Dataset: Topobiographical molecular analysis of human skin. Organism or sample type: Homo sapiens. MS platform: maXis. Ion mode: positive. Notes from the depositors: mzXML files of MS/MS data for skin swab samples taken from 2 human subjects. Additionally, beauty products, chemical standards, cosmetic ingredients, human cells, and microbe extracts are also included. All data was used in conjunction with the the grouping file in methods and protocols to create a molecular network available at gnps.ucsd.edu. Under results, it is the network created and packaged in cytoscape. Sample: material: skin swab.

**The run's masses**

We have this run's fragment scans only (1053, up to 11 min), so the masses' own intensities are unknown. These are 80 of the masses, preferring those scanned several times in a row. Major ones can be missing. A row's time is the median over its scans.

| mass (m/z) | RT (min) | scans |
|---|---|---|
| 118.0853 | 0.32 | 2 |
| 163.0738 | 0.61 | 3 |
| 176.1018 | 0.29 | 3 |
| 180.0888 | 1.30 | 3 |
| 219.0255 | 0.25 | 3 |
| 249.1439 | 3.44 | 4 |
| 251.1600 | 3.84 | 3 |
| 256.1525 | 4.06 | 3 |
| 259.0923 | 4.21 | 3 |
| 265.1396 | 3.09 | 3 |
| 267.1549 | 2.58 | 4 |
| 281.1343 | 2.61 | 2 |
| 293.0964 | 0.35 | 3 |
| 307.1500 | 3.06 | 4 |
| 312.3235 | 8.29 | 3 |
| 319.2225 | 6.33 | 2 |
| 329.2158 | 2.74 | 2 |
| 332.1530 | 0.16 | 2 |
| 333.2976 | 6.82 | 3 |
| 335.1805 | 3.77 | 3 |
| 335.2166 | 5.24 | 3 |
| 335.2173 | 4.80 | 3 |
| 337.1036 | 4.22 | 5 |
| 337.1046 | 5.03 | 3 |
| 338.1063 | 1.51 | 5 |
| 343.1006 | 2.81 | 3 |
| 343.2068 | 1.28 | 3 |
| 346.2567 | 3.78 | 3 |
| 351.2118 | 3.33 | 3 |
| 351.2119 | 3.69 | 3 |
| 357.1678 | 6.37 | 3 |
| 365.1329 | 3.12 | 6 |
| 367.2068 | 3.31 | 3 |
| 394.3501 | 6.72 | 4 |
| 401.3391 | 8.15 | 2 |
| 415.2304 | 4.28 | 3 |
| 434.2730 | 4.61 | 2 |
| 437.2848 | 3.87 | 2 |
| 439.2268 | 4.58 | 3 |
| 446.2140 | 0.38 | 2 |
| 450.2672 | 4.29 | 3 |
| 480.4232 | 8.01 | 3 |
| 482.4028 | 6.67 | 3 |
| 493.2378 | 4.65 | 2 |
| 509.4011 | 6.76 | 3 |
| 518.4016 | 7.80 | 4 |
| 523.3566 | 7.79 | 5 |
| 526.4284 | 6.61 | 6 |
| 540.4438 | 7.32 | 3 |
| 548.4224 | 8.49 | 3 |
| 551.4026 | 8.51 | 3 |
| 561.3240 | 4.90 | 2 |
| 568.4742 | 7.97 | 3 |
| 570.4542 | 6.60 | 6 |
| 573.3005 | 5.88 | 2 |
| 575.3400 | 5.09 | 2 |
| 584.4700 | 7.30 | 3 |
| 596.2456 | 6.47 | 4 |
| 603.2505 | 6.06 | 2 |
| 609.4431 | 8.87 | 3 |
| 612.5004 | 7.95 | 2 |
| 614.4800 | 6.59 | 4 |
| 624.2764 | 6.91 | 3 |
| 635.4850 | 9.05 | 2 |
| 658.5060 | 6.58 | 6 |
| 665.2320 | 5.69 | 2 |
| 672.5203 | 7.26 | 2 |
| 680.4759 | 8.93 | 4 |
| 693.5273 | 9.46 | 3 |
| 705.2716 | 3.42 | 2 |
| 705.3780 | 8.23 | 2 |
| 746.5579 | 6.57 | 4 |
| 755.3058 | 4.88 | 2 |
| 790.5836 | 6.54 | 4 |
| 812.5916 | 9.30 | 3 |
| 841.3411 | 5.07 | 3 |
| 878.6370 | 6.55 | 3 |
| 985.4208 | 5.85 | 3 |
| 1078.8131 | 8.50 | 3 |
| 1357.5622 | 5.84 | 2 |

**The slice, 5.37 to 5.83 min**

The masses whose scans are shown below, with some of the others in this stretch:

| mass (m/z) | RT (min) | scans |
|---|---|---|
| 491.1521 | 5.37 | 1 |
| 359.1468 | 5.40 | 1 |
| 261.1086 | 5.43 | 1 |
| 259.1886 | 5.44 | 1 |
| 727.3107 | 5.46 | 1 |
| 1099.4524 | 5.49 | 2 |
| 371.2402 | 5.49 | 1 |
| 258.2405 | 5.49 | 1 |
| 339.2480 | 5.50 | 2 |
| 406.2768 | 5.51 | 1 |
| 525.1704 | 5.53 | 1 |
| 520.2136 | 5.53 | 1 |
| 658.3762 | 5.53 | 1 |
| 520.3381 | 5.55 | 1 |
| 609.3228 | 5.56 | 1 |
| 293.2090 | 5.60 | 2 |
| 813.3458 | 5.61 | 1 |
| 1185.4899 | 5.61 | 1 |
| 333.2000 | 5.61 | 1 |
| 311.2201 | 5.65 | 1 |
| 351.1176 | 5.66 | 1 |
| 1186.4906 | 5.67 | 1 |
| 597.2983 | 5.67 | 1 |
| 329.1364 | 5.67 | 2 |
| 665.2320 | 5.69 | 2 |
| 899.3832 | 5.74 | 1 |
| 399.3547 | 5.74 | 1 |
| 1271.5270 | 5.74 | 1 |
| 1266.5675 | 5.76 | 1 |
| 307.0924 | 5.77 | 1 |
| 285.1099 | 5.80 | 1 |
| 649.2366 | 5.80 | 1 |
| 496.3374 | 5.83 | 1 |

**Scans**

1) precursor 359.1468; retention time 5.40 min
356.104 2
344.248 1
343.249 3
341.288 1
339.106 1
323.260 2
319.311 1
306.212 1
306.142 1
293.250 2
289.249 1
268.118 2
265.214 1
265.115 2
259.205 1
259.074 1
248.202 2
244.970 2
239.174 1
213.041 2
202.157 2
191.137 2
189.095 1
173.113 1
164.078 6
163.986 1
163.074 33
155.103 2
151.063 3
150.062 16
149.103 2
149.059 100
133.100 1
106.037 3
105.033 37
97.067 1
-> Tentatively Triethylene glycol dibenzoate, O=C(OCCOCCOCCOC(=O)c1ccccc1)c1ccccc1 or a related isomer (C20H22O6, [M+H]+). Estimated probability 0.70. Likely class: Benzene and substituted derivatives. A better scan would help confirm this.
Fragment ions:
  m/z 163.074 C10H11O2+
  m/z 149.059 C9H9O2+
  m/z 105.033 C7H5O+
Chance of each structure for C20H22O6 [M+H]+:
  Triethylene glycol dibenzoate, O=C(OCCOCCOCCOC(=O)c1ccccc1)c1ccccc1, p=15%
  something else, p=85%

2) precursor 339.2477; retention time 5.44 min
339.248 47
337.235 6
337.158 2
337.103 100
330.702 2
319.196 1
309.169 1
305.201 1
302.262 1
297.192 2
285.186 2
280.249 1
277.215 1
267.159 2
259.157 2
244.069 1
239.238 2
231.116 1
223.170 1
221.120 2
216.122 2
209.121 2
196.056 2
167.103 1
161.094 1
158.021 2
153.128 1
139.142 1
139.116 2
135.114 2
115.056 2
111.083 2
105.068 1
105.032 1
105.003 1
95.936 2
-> Ion formula probably C18H36NaO4+. A better scan would help confirm this. Much of the strong signal is not assigned to this ion.

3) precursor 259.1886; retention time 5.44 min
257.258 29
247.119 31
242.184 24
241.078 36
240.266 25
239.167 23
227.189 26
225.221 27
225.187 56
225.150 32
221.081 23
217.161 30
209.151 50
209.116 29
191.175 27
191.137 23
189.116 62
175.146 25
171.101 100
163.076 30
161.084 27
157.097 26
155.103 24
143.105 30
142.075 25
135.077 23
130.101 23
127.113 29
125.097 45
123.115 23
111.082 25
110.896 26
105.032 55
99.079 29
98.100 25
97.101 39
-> Ion formula probably C14H27O4+. A better scan would help confirm this.

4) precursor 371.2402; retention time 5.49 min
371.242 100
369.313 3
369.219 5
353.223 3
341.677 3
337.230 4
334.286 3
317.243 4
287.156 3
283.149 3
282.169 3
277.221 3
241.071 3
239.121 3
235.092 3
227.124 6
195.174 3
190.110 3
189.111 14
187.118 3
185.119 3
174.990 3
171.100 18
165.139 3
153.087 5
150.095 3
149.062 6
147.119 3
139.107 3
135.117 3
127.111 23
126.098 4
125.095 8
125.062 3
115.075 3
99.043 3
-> Ion formula probably C20H35O6+. A better scan would help confirm this.

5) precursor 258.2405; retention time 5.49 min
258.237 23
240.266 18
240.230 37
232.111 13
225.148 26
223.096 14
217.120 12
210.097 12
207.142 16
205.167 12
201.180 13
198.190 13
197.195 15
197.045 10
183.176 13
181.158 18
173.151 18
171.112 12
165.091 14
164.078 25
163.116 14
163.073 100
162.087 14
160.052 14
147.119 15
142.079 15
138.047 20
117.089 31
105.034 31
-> Ion formula C15H32NO2+; adduct and structure open. A better scan would help confirm this. Much of the strong signal is not assigned to this ion.

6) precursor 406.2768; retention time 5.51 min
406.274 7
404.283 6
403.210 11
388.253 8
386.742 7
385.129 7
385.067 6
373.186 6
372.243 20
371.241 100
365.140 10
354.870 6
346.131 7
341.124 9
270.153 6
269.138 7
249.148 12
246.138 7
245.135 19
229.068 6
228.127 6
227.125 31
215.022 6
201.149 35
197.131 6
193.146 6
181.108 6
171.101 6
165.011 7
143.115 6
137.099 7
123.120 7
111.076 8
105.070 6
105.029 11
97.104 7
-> Ion formula probably C20H40NO7+.
Fragment ions:
  m/z 406.274 C20H40NO7+ (precursor)
  m/z 371.241 C20H35O6+ loss of H2O + NH3
  m/z 270.153 C10H24NO7+
  m/z 245.135 C12H21O5+
  m/z 201.149 C11H21O3+
  m/z 197.131 C15H17+
  m/z 181.108 C7H17O5+
  m/z 171.101 C9H15O3+
  m/z 105.070 C8H9+

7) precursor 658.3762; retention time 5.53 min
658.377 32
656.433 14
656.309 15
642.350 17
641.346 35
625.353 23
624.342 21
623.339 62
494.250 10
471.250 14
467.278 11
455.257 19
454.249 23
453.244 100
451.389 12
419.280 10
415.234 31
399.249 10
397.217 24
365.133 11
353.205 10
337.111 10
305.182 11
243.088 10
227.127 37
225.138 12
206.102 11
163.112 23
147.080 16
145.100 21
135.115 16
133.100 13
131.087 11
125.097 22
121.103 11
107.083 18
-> C33H56NO12+; most likely C33H52O12 as [M+NH4]+. No structure assigned. A better scan would help confirm this. Estimated probability 0.83.
Fragment ions:
  m/z 658.377 C33H56NO12+ (precursor)
  m/z 641.346 C33H53O12+ loss of NH3
  m/z 623.339 C33H51O11+ loss of H2O + NH3
  m/z 467.278 C22H43O10+
  m/z 455.257 C24H39O8+
  m/z 453.244 C24H37O8+
  m/z 419.280 C25H39O5+
  m/z 415.234 C21H35O8+
  m/z 397.217 C21H33O7+
  m/z 353.205 C23H29O3+
  m/z 337.111 C13H21O10+
  m/z 227.127 C12H19O4+
  m/z 206.102 C8H16NO5+
  m/z 163.112 C11H15O+
  m/z 147.080 C10H11O+
  m/z 145.100 C11H13+
  m/z 135.115 C10H15+
  m/z 133.100 C10H13+
  m/z 131.087 C10H11+

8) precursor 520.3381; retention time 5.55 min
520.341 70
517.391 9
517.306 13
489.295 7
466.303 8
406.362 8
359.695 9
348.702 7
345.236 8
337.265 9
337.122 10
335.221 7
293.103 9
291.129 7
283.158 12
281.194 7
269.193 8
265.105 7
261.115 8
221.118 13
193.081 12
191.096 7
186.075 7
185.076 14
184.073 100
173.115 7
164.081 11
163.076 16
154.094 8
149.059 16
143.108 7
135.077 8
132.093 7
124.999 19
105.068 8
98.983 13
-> Tentatively the lipid LPC 18:2 (C26H50NO7P, [M+H]+). Estimated probability 0.58.
Fragment ions:
  m/z 520.341 C26H51NO7P+ (precursor)
  m/z 489.295 C25H46O7P+ loss of CH5N
  m/z 466.303 C26H45NO4P+ loss of 3 H2O
  m/z 173.115 C9H17O3+
  m/z 163.076 C10H11O2+
  m/z 149.059 C9H9O2+
  m/z 124.999 C2H6O4P+
  m/z 105.068 C8H9+
  m/z 98.983 H4O4P+

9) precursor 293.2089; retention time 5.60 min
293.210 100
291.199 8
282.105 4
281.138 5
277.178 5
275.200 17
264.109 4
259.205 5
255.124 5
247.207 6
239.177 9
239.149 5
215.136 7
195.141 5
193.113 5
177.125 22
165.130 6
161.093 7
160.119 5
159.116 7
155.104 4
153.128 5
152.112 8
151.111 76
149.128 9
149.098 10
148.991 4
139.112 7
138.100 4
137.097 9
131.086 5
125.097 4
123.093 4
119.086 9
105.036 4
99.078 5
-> Ion formula probably C18H29O3+. Estimated probability 0.63.
Fragment ions:
  m/z 293.210 C18H29O3+ (precursor)
  m/z 277.178 C17H25O3+ loss of CH4
  m/z 275.200 C18H27O2+ loss of H2O
  m/z 239.177 C18H23+ loss of 3 H2O
  m/z 177.125 C12H17O+
  m/z 159.116 C12H15+
  m/z 153.128 C10H17O+
  m/z 151.111 C10H15O+
  m/z 139.112 C9H15O+
  m/z 137.097 C9H13O+
  m/z 131.086 C10H11+
  m/z 119.086 C9H11+
  m/z 99.078 C6H11O+

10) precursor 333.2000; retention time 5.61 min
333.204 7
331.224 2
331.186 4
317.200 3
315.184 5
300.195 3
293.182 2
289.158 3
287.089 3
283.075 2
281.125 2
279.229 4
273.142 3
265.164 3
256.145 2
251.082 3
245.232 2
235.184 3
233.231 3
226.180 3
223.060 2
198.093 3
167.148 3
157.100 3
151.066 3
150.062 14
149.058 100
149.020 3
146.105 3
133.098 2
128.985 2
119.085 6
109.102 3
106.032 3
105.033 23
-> Ion formula probably C18H30NaO4+. This ion alone may not settle the call. Estimated probability 0.81.
Fragment ions:
  m/z 333.204 C18H30NaO4+ (precursor)
  m/z 119.085 C9H11+
  m/z 105.033 C7H5O+

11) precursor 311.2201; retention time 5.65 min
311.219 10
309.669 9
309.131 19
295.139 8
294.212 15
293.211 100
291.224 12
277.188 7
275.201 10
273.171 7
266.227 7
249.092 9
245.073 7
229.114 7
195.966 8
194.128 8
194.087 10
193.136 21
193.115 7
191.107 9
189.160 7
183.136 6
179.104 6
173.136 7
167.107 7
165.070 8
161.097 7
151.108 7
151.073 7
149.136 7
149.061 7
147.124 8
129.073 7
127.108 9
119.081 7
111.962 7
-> Ion formula probably C18H31O4+. A better scan would help confirm this. Estimated probability 0.78.
Fragment ions:
  m/z 311.219 C18H31O4+ (precursor)
  m/z 293.211 C18H29O3+ loss of H2O
  m/z 275.201 C18H27O2+ loss of 2 H2O
  m/z 189.160 C14H21+
  m/z 183.136 C11H19O2+
  m/z 179.104 C11H15O2+
  m/z 167.107 C10H15O2+
  m/z 161.097 C11H13O+
  m/z 151.073 C9H11O2+

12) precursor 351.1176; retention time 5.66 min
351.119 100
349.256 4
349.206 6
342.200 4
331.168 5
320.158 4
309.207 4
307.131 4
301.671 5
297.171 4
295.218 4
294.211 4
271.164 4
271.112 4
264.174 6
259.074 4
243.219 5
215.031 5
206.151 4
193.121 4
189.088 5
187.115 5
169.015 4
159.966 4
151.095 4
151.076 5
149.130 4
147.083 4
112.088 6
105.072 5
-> Ion formula probably C19H20NaO5+. This ion alone may not settle the call.

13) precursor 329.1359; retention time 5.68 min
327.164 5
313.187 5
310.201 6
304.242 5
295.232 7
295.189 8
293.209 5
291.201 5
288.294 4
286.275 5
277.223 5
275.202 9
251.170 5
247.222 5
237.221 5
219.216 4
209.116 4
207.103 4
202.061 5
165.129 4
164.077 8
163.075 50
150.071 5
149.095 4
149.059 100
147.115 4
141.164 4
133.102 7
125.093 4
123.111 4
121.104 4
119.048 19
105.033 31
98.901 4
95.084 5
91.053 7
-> Ion formula probably C19H21O5+. Estimated probability 0.61.
Fragment ions:
  m/z 209.116 C12H17O3+
  m/z 207.103 C12H15O3+
  m/z 163.075 C10H11O2+
  m/z 149.059 C9H9O2+
  m/z 147.115 C11H15+
  m/z 133.102 C10H13+
  m/z 119.048 C8H7O+
  m/z 105.033 C7H5O+
  m/z 95.084 C7H11+
  m/z 91.053 C7H7+

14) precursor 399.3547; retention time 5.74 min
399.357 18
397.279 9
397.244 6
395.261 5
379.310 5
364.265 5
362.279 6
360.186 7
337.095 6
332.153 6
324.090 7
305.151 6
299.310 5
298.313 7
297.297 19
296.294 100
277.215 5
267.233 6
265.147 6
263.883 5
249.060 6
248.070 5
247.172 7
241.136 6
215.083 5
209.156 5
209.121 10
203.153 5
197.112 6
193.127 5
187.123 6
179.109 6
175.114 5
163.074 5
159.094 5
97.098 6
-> Ion formula probably C23H47N2O3+. Estimated probability 0.55.
Fragment ions:
  m/z 399.357 C23H47N2O3+ (precursor)
  m/z 296.294 C19H38NO+
  m/z 267.233 C17H31O2+
  m/z 203.153 C13H19N2+
  m/z 163.074 C10H11O2+
Chance of each structure for C23H46N2O3 [M+H]+:
  pendecamaine, CCCCCCCCCCCCCCCC(=O)NCCC[N+](C)(C)CC(=O)[O-], p=49%
  something else, p=51%

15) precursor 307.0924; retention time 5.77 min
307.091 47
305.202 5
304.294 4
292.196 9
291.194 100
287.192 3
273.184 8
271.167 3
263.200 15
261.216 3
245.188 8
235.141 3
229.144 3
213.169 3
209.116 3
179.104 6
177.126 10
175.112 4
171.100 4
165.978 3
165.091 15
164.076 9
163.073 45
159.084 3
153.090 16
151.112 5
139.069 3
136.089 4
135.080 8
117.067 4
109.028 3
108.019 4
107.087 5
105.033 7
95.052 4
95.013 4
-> Ion formula probably C17H16NaO4+. Much of the strong signal is not assigned to this ion.

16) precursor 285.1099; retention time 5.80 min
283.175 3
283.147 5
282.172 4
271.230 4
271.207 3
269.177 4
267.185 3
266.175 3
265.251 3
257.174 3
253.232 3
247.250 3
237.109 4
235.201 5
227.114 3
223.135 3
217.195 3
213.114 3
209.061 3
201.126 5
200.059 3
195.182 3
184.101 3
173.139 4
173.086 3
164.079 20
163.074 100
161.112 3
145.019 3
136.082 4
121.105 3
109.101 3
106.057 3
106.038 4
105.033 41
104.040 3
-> Tentatively CC(COC(=O)c1ccccc1)OC(=O)c1ccccc1 (C17H16O4, [M+H]+). Estimated probability 0.64. Likely class: Benzene and substituted derivatives.
Fragment ions:
  m/z 201.126 C14H17O+ loss of C3O3
  m/z 163.074 C10H11O2+
  m/z 105.033 C7H5O+
Chance of each structure for C17H16O4 [M+H]+:
  CC(COC(=O)c1ccccc1)OC(=O)c1ccccc1, p=64%
  3-benzoyloxypropyl benzoate, O=C(OCCCOC(=O)c1ccccc1)c1ccccc1, p=14%
  something else, p=22%

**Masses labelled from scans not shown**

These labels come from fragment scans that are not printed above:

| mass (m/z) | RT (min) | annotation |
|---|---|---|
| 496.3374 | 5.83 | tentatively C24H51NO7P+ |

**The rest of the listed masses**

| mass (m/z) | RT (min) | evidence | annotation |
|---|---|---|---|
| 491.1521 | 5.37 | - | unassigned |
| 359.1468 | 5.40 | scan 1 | tentatively Triethylene glycol dibenzoate or an isomer, C20H22O6 [M+H]+, usually a lab contaminant |
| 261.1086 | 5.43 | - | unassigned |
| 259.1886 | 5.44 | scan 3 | tentatively C14H27O4+ |
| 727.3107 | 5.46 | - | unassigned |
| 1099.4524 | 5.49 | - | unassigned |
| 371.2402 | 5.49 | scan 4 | tentatively C20H35O6+ |
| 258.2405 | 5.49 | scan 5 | probably C15H32NO2+ (the spectrum may be mixed) |
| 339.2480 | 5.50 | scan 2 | tentatively C18H36NaO4+ (the spectrum may be mixed) |
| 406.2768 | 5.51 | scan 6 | tentatively C20H40NO7+ |
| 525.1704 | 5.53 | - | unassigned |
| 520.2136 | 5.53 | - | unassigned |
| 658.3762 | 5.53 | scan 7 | probably C33H52O12 [M+NH4]+ |
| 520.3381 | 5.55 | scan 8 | tentatively LPC 18:2, C26H50NO7P [M+H]+ |
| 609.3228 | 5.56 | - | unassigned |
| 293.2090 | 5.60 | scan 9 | tentatively C18H29O3+ |
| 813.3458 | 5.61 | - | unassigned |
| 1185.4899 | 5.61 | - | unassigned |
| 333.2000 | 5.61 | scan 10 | tentatively C18H30NaO4+ |
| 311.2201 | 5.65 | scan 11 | tentatively C18H31O4+ |
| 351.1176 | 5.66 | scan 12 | tentatively C19H20NaO5+ |
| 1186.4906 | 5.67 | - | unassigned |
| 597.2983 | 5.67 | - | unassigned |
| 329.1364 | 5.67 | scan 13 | tentatively C19H21O5+ |
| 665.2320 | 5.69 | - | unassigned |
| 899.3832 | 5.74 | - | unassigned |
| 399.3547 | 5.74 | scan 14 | tentatively C23H47N2O3+ |
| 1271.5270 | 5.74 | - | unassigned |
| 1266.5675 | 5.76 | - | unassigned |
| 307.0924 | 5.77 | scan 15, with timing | probably [M+Na]+ of the molecule that gives 285.1099 (tentatively CC(COC(=O)c1ccccc1)OC(=O)c1ccccc1), usually a lab contaminant |
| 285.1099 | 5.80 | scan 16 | tentatively CC(COC(=O)c1ccccc1)OC(=O)c1ccccc1, C17H16O4 [M+H]+, usually a lab contaminant |
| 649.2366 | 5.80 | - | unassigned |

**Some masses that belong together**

- At 5.80 min, 2 masses probably come from one molecule, tentatively CC(COC(=O)c1ccccc1)OC(=O)c1ccccc1 (C17H16O4), usually a lab contaminant: 285.1099 [M+H]+ and 307.0924 [M+Na]+.